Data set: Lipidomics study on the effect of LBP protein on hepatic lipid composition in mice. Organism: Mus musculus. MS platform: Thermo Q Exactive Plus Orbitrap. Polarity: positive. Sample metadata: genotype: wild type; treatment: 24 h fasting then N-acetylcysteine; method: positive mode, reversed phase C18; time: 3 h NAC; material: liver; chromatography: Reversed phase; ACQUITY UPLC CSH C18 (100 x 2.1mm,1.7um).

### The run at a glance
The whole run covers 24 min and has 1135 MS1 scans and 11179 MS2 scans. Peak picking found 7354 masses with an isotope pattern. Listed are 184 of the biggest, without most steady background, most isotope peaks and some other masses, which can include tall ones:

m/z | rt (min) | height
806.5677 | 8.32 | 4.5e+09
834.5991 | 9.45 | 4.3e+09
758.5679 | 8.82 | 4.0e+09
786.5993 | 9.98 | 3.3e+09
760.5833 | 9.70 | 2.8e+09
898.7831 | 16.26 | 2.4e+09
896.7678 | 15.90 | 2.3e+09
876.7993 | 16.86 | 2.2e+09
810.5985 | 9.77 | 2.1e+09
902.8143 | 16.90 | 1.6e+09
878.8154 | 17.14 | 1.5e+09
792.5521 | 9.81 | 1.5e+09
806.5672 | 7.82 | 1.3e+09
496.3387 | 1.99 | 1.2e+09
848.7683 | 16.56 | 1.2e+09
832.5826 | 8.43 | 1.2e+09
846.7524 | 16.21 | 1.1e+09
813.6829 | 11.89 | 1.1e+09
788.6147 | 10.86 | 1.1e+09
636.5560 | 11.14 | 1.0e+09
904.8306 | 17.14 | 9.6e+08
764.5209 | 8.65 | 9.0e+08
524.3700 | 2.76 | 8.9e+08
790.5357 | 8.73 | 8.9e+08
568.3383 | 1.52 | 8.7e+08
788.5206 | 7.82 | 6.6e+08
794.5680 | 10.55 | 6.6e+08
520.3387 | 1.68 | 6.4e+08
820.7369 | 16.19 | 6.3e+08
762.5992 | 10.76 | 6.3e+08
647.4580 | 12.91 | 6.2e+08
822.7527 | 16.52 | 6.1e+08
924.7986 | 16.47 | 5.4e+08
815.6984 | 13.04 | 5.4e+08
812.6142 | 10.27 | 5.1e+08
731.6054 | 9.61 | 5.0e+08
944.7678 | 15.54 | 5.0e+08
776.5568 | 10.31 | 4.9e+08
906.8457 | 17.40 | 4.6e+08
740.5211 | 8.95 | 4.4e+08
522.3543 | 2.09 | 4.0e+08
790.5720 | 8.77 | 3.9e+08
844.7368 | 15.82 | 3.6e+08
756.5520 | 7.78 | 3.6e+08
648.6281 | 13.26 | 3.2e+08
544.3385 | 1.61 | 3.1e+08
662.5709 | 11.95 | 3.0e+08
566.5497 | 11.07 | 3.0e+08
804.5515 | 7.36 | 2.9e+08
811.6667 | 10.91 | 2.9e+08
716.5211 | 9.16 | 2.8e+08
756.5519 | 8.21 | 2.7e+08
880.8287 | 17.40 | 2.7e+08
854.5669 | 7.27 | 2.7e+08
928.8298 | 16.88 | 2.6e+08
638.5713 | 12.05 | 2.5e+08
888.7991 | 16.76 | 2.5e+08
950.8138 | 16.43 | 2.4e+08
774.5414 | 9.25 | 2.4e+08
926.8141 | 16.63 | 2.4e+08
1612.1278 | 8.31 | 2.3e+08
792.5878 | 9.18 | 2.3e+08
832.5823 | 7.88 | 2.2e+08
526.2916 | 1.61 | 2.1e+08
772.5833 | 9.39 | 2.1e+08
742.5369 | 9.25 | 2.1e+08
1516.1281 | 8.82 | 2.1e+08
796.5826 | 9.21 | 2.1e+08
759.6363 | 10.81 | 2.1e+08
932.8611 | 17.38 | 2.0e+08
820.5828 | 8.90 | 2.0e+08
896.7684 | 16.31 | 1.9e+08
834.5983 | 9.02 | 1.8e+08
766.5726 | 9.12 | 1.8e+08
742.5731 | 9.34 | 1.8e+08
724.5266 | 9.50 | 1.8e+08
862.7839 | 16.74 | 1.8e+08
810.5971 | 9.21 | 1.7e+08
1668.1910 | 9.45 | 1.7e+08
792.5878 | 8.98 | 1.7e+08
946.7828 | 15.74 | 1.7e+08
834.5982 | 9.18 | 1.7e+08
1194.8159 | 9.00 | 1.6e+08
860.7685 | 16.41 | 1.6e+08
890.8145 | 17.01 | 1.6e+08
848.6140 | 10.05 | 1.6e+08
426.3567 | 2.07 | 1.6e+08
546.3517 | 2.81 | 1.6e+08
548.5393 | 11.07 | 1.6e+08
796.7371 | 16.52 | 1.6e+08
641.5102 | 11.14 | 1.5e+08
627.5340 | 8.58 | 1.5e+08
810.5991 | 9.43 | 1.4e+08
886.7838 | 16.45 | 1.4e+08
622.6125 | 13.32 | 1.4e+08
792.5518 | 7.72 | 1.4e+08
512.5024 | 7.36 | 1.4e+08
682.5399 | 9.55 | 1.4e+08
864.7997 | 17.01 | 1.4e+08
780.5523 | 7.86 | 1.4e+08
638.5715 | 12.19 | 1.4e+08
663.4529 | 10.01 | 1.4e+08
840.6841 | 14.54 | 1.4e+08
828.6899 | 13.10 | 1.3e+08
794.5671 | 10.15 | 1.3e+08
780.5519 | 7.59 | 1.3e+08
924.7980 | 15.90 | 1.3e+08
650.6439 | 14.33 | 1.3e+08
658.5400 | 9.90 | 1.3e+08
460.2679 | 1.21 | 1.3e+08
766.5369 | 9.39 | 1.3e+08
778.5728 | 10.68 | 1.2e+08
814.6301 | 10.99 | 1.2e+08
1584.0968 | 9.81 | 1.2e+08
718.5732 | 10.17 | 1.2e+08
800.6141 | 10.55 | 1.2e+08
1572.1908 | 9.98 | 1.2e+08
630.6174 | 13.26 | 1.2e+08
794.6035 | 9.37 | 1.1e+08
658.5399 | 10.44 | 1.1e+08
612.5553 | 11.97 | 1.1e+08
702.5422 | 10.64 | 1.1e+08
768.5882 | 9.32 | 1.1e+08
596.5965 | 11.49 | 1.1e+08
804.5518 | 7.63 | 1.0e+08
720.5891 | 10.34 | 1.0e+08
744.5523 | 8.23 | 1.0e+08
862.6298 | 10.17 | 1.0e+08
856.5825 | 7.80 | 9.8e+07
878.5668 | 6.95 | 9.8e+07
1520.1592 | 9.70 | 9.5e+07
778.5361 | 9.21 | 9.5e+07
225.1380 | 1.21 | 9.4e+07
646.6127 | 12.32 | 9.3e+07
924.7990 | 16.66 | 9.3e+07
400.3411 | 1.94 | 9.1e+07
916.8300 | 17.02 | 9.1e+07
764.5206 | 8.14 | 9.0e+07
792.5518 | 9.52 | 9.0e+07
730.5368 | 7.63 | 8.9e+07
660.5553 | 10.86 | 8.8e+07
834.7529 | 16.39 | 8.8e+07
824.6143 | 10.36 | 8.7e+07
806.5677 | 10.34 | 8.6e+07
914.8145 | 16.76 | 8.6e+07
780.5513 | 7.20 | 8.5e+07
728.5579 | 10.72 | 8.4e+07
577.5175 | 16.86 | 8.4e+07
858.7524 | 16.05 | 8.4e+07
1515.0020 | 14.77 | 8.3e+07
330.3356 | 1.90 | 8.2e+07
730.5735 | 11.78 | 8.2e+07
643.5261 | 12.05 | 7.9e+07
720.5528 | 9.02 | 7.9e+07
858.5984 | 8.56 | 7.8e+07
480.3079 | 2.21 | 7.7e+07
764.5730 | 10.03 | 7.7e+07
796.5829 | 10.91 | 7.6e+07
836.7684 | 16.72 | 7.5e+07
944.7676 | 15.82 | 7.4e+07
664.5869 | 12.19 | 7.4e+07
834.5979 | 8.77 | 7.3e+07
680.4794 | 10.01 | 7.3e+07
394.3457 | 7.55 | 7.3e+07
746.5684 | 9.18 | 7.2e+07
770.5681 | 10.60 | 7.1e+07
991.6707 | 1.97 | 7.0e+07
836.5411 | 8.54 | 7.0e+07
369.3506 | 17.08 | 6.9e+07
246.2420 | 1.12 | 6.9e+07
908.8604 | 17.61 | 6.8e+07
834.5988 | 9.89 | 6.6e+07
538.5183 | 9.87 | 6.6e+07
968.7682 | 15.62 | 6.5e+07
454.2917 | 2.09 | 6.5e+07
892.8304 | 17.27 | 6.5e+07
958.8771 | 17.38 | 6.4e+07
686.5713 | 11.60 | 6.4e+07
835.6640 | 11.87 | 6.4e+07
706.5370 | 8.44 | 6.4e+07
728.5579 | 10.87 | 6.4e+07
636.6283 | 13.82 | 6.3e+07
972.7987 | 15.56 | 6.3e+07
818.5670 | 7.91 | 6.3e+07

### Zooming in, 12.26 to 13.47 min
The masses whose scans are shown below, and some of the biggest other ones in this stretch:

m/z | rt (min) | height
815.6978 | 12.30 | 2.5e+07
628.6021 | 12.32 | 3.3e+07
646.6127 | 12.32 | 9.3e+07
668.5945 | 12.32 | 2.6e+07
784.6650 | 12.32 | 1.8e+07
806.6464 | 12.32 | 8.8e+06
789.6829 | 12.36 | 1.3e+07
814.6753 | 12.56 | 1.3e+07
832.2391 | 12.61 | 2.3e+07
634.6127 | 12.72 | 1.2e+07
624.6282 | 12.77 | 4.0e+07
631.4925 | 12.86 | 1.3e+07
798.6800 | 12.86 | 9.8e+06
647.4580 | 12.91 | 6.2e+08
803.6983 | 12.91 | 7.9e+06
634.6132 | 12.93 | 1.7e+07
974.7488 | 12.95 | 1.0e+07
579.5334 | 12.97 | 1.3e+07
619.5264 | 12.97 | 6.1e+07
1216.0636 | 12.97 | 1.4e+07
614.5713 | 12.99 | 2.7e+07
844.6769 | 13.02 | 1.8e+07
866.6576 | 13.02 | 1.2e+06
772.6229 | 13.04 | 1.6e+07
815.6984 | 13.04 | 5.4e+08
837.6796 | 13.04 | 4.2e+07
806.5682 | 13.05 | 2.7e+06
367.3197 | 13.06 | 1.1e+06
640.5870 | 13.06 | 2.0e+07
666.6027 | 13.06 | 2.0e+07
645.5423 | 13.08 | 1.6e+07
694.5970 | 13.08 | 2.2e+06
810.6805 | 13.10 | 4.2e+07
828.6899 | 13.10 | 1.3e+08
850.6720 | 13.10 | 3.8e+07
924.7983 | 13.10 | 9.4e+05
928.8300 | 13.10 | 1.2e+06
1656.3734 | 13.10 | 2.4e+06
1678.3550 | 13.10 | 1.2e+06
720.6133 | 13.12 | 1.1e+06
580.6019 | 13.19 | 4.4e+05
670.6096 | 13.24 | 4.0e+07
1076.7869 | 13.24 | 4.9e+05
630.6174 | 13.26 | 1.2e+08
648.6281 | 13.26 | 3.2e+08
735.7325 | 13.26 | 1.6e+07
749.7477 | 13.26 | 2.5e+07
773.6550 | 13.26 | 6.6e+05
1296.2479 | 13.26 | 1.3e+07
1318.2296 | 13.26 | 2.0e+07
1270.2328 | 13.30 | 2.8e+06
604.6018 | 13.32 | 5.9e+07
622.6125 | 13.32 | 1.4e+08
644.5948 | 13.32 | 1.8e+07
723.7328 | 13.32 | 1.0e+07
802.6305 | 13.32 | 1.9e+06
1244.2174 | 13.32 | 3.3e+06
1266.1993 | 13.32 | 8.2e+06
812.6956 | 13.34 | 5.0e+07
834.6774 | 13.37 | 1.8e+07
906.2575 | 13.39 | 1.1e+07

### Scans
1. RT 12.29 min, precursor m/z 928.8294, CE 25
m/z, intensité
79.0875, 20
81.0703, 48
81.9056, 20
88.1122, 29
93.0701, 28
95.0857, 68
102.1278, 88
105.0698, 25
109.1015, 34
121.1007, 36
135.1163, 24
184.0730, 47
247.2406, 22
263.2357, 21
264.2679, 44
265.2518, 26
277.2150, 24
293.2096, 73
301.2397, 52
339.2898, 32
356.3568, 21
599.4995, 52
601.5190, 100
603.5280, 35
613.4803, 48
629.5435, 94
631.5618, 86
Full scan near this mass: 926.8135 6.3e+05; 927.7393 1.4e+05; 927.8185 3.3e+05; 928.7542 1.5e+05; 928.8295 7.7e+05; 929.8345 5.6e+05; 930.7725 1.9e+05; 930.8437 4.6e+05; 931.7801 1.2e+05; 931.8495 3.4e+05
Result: By mass alone: 121.1007 C9H13+, 109.1015 C8H13+, 102.1278 C6H16N+, 95.0857 C7H11+, 81.0703 C6H9+.

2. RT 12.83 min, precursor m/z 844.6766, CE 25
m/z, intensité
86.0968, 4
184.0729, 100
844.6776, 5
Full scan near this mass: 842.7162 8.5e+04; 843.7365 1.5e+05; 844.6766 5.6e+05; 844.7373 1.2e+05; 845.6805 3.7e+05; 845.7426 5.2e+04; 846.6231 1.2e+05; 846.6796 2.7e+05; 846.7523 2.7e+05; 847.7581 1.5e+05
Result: Lipid: PC 40:1 (C48H94NO8P, [M+H]+).

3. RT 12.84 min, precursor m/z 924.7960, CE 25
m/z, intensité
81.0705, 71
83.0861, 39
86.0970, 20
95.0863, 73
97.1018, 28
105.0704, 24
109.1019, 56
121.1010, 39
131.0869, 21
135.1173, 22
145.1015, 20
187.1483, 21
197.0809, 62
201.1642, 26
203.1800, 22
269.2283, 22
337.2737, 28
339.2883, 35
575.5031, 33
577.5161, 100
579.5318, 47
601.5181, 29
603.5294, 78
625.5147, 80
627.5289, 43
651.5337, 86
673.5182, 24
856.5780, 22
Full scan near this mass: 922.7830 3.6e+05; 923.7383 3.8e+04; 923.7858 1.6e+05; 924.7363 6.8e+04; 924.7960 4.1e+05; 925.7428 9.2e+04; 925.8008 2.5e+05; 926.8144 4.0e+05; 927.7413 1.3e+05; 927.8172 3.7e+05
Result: Ion formula C57H107NNaO6+; adduct and structure open. Another ion of the same compound would help confirm this. Confidence 0.94.

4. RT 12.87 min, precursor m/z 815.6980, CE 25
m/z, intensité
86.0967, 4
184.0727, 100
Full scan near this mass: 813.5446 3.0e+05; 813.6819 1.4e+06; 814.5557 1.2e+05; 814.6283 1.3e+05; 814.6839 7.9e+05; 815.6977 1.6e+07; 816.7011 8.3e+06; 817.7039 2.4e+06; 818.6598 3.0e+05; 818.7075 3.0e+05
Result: [M+H]+ of SM 42:1;O2, C47H95N2O6P. Confidence 0.92.

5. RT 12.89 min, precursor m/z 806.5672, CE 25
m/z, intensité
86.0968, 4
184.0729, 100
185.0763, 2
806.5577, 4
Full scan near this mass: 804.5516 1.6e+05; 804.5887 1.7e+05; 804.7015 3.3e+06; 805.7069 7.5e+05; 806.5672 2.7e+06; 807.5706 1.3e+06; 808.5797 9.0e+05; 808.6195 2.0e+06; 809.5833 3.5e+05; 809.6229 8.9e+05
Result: phosphatidylcholine; PC 38:6; C46H80NO8P; [M+H]+.

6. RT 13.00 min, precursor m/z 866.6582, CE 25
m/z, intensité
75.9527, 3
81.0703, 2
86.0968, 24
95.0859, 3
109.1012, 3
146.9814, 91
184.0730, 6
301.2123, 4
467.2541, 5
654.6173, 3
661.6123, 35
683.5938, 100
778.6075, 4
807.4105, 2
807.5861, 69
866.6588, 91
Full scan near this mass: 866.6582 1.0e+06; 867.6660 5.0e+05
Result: Comes out with scan 2, and the two masses fit one molecule, C48H94NO8P, as [M+H]+ there and [M+Na]+ here. Precursor loses C3H9N to 807.5861. Likely the lipid PC 40:1 (C48H94NO8P, [M+Na]+). Another ion of the same compound would help confirm this. Confidence 0.82.

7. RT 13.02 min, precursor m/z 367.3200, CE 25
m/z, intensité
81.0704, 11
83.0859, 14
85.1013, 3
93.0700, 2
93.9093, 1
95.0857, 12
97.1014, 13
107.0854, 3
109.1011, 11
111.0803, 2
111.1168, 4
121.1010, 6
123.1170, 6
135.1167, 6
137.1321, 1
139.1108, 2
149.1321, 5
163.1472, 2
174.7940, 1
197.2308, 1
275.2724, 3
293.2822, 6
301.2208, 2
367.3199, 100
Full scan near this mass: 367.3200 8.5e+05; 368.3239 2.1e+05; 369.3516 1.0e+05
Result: Ion formula C23H43O3+; adduct and structure open. Confidence 1.00.

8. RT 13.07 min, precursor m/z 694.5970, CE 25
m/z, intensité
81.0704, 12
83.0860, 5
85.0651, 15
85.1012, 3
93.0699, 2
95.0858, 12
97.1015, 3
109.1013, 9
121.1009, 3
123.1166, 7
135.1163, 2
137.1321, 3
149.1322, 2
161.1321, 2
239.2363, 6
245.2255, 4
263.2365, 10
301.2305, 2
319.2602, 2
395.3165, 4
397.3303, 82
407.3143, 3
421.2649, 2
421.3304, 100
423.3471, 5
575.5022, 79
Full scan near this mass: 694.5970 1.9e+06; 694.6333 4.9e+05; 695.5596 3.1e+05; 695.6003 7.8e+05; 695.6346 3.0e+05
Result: Likely formula C42H76O6 ([M+NH4]+, ion C42H80NO6+). Confidence 0.96.

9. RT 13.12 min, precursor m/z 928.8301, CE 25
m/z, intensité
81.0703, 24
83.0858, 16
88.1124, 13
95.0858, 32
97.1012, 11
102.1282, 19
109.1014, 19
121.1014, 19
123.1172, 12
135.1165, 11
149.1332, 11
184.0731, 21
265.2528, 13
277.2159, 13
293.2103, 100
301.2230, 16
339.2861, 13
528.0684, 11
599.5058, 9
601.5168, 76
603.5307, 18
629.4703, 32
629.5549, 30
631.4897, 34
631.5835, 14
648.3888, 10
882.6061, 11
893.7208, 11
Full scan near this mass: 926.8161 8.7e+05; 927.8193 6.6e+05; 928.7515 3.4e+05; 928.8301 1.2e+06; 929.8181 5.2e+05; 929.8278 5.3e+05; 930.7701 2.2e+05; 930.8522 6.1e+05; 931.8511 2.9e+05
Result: Ion formula C59H110NO6+; adduct and structure open.

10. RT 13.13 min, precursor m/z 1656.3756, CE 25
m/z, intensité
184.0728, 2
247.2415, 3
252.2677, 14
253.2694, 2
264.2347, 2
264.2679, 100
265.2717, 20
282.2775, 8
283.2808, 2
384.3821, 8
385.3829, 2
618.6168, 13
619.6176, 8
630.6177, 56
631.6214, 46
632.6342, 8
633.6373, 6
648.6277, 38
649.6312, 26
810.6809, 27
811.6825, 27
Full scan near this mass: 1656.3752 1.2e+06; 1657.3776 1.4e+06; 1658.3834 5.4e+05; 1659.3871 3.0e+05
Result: Ion formula C96H187N2O18+; adduct and structure open. Another ion of the same compound would help confirm this. Some main peaks are unassigned, so the spectrum may be mixed.

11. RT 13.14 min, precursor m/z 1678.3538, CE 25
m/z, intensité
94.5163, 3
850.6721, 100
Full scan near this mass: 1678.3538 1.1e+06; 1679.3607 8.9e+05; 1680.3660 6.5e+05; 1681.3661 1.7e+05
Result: Ion formula C96H186N2NaO18+; adduct and structure open. Another ion of the same compound would help confirm this. Some main peaks are unassigned, so the spectrum may be mixed.

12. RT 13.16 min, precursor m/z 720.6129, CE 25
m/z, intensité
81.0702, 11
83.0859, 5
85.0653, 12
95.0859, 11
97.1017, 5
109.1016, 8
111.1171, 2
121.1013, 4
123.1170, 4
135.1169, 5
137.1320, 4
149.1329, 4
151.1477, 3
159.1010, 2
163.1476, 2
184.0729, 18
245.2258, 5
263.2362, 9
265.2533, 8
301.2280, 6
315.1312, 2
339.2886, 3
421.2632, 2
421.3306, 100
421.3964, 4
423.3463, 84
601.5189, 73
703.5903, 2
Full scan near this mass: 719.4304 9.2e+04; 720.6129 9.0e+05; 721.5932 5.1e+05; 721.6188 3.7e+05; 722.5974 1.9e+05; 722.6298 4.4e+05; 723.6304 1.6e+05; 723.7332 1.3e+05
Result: Best ion formula, uncertain: C44H82NO6+.

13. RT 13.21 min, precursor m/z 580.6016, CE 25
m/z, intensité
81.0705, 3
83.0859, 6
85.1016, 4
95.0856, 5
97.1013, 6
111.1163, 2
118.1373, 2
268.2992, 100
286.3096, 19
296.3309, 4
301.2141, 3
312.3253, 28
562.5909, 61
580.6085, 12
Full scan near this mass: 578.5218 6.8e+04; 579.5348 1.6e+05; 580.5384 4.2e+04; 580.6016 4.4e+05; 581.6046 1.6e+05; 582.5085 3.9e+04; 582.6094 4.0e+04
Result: Level 3: related to Cer 38:0;O2, with -O (-15.9949 Da). Likely C38H77NO2, observed as [M+H]+. Treat the relationship as a lead only.

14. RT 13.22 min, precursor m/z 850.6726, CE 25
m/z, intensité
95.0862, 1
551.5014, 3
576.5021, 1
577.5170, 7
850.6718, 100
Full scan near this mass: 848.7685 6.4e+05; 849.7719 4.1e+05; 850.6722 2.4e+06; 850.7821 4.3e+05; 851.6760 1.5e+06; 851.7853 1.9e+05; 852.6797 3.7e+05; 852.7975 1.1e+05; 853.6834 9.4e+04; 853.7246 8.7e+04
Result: Likely the lipid HexCer 42:1;O3 (C48H93NO9, [M+Na]+). Another ion of the same compound would help confirm this. Confidence 0.89.

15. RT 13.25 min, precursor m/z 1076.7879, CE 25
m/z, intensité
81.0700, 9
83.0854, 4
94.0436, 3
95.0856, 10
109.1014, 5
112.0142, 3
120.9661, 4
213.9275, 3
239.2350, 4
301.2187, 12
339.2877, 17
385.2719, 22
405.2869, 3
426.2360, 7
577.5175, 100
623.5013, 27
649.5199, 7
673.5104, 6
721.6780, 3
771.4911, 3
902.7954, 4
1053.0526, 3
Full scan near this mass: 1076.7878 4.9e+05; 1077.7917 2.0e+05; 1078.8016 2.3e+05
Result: By mass alone: 95.0856 C7H11+, 81.0700 C6H9+.

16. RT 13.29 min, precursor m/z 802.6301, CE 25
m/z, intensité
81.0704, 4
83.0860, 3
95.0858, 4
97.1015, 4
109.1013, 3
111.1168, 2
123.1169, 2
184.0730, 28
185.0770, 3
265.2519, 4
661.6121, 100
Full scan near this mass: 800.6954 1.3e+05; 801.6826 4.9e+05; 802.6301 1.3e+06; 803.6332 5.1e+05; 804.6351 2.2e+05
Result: Ion formula C45H89NO8P+; adduct and structure open. Confidence 1.00. Likely class: Glycerophospholipids.

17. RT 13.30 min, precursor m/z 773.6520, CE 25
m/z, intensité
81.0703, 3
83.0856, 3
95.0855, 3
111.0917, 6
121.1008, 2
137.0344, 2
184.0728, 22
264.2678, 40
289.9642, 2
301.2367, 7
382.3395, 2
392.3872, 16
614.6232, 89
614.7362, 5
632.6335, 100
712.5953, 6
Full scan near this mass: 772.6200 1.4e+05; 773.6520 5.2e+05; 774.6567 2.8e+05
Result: Ion formula C44H90N2O6P+; adduct and structure open. Confidence 1.00. Likely class: Organic phosphoric acids and derivatives.

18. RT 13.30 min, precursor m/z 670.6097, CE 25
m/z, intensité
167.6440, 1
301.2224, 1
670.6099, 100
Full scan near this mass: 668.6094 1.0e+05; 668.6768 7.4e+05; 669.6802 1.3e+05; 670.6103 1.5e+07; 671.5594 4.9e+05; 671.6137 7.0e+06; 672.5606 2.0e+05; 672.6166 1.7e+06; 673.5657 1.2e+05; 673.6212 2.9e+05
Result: Ion formula C42H81NNaO3+; adduct and structure open. Another ion of the same compound would help confirm this.

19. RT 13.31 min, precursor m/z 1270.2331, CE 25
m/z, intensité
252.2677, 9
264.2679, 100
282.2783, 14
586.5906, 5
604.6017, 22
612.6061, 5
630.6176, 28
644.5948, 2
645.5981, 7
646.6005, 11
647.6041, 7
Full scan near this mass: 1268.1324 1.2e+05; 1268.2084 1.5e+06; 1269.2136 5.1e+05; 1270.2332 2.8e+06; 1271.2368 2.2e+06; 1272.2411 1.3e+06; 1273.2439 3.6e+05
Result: A weak lead: Cer 40:0;O2, C40H81NO3, [2M+Na]+. Another ion of the same compound would help confirm this. Confidence 0.53.

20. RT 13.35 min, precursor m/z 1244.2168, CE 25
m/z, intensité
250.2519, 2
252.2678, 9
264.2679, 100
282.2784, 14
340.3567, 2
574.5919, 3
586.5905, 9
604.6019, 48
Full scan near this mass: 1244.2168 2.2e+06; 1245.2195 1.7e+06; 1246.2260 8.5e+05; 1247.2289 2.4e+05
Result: Ion formula C80H159N2O6+; adduct and structure open. Confidence 0.97.

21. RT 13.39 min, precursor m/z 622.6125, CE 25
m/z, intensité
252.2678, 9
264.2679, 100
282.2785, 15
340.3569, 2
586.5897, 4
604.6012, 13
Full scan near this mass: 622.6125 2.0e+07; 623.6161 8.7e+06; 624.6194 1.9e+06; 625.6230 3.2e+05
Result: Cer 18:1;O2/22:0, C40H79NO3, [M+H]+; ceramide by its class-specific fragments.

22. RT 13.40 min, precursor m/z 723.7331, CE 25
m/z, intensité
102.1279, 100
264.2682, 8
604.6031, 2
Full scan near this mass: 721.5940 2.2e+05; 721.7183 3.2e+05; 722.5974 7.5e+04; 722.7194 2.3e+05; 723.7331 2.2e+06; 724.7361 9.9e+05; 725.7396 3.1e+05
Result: By mass alone: 102.1279 C6H16N+. Formula candidates: C46H95N2O3+ 0.86. Top candidate: [M+H]+ of C46H94N2O3.

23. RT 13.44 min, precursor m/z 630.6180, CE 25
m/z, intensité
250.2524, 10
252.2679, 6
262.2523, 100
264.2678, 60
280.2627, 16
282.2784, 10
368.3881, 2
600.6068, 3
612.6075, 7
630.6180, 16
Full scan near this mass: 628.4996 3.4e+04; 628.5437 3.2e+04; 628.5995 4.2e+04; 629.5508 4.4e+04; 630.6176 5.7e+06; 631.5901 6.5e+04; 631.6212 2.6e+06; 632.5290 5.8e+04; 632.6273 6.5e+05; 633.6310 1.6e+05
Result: Ion formula C42H80NO2+; adduct and structure open. Confidence 1.00. Likely class: Fatty Acyls.

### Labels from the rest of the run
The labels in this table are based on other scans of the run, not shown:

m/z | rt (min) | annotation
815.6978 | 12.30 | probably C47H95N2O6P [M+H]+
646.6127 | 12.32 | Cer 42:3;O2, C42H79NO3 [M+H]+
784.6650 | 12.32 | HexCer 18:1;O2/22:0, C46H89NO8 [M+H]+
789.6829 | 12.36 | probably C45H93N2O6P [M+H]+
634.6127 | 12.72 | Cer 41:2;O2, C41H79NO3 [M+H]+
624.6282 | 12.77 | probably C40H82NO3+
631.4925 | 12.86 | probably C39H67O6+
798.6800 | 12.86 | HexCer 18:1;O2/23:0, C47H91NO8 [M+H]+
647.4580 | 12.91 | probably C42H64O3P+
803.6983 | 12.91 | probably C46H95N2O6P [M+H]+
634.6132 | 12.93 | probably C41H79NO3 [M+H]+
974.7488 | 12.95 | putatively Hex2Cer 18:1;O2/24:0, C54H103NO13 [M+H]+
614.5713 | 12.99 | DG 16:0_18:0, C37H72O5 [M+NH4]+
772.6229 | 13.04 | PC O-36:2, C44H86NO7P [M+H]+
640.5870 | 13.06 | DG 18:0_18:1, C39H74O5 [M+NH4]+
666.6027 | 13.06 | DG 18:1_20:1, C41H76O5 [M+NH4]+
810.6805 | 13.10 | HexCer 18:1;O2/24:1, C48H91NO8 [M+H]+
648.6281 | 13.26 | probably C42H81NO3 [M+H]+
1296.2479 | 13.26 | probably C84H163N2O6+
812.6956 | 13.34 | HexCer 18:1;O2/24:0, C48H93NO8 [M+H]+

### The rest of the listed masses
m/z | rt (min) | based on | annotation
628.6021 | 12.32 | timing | probably [M+H-H2O]+ of the molecule that gives 646.6127 (Cer 42:3;O2)
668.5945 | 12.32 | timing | probably [M+Na]+ of the molecule that gives 646.6127 (Cer 42:3;O2)
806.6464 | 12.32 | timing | probably [M+Na]+ of the molecule that gives 784.6650 (HexCer 18:1;O2/22:0)
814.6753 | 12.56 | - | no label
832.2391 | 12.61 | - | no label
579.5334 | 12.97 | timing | probably [M+H-H2O]+ of the molecule that gives 614.5713 (DG 16:0_18:0)
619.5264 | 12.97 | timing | probably [M+Na]+ of the molecule that gives 614.5713 (DG 16:0_18:0)
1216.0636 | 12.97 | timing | probably [2M+Na]+ of the molecule that gives 614.5713 (DG 16:0_18:0)
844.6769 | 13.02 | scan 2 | PC 40:1, C48H94NO8P [M+H]+
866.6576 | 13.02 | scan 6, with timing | probably [M+Na]+ of the molecule that gives 844.6769 (PC 40:1)
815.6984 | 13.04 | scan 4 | SM 42:1;O2, C47H95N2O6P [M+H]+
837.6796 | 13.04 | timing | probably [M+Na]+ of the molecule that gives 815.6984 (SM 42:1;O2)
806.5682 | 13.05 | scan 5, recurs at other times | PC 38:6, C46H80NO8P [M+H]+ (perhaps background, or a peak's tail)
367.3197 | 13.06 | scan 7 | C23H43O3+
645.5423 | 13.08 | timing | probably [M+Na]+ of the molecule that gives 640.5870 (DG 18:0_18:1)
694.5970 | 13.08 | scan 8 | probably C42H76O6 [M+NH4]+
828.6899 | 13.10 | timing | probably [M+H]+ of the molecule that gives 850.6720 (likely HexCer 42:1;O3)
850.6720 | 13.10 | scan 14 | likely HexCer 42:1;O3, C48H93NO9 [M+Na]+
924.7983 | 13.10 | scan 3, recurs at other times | probably C57H107NNaO6+ (perhaps background, or a peak's tail)
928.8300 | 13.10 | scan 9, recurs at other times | probably C59H110NO6+ (perhaps background, or a peak's tail)
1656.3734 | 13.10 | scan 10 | probably C96H187N2O18+ (the spectrum may be mixed)
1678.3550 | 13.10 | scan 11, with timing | probably [2M+Na]+ of the molecule that gives 850.6720 (likely HexCer 42:1;O3)
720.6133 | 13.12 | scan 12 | tentatively C44H82NO6+
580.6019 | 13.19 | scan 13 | probably C38H77NO2 [M+H]+
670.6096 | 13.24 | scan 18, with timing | probably [M+Na]+ of the molecule that gives 648.6281 (C42H81NO3)
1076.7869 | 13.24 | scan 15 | no label
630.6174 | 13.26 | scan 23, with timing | probably [M+H-H2O]+ of the molecule that gives 648.6281 (C42H81NO3)
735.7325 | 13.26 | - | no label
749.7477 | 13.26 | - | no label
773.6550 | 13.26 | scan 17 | C44H90N2O6P+
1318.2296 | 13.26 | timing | probably [2M+Na]+ of the molecule that gives 648.6281 (C42H81NO3)
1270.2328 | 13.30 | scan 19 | tentatively Cer 40:0;O2, C40H81NO3 [2M+Na]+
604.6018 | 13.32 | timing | probably [M+H-H2O]+ of the molecule that gives 622.6125 (Cer 18:1;O2/22:0)
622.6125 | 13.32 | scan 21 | Cer 18:1;O2/22:0, C40H79NO3 [M+H]+
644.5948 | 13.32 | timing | probably [M+Na]+ of the molecule that gives 622.6125 (Cer 18:1;O2/22:0)
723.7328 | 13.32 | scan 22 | no label
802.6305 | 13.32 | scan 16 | C45H89NO8P+
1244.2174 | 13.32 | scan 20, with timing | probably [2M+H]+ of the molecule that gives 622.6125 (Cer 18:1;O2/22:0)
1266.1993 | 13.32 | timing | probably [2M+Na]+ of the molecule that gives 622.6125 (Cer 18:1;O2/22:0)
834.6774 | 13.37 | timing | probably [M+Na]+ of the molecule that gives 812.6956 (HexCer 18:1;O2/24:0)
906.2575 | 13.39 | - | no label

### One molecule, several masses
- At 12.32 min, 3 masses probably come from one molecule, Cer 42:3;O2 (C42H79NO3): 646.6127 [M+H]+, 668.5945 [M+Na]+ and 628.6021 [M+H-H2O]+.
- At 12.32 min, 2 masses probably come from one molecule, HexCer 18:1;O2/22:0 (C46H89NO8): 784.6650 [M+H]+ and 806.6464 [M+Na]+.
- At 12.99 min, 4 masses probably come from one molecule, DG 16:0_18:0 (C37H72O5): 614.5713 [M+NH4]+, 619.5264 [M+Na]+, 579.5334 [M+H-H2O]+ and 1216.0636 [2M+Na]+.
- At 13.02 min, 2 masses probably come from one molecule, PC 40:1 (C48H94NO8P): 844.6769 [M+H]+ and 866.6576 [M+Na]+.
- At 13.04 min, 2 masses probably come from one molecule, SM 42:1;O2 (C47H95N2O6P): 815.6984 [M+H]+ and 837.6796 [M+Na]+.
- At 13.06 min, 2 masses probably come from one molecule, DG 18:0_18:1 (C39H74O5): 640.5870 [M+NH4]+ and 645.5423 [M+Na]+.
- At 13.10 min, 3 masses probably come from one molecule, likely HexCer 42:1;O3 (C48H93NO9): 850.6720 [M+Na]+, 828.6899 [M+H]+ and 1678.3550 [2M+Na]+.
- At 13.26 min, 4 masses probably come from one molecule, C42H81NO3: 648.6281 [M+H]+, 670.6096 [M+Na]+, 630.6174 [M+H-H2O]+ and 1318.2296 [2M+Na]+.
- At 13.32 min, 5 masses probably come from one molecule, Cer 18:1;O2/22:0 (C40H79NO3): 622.6125 [M+H]+, 644.5948 [M+Na]+, 604.6018 [M+H-H2O]+, 1244.2174 [2M+H]+ and 1266.1993 [2M+Na]+.
- At 13.34 min, 2 masses probably come from one molecule, HexCer 18:1;O2/24:0 (C48H93NO8): 812.6956 [M+H]+ and 834.6774 [M+Na]+.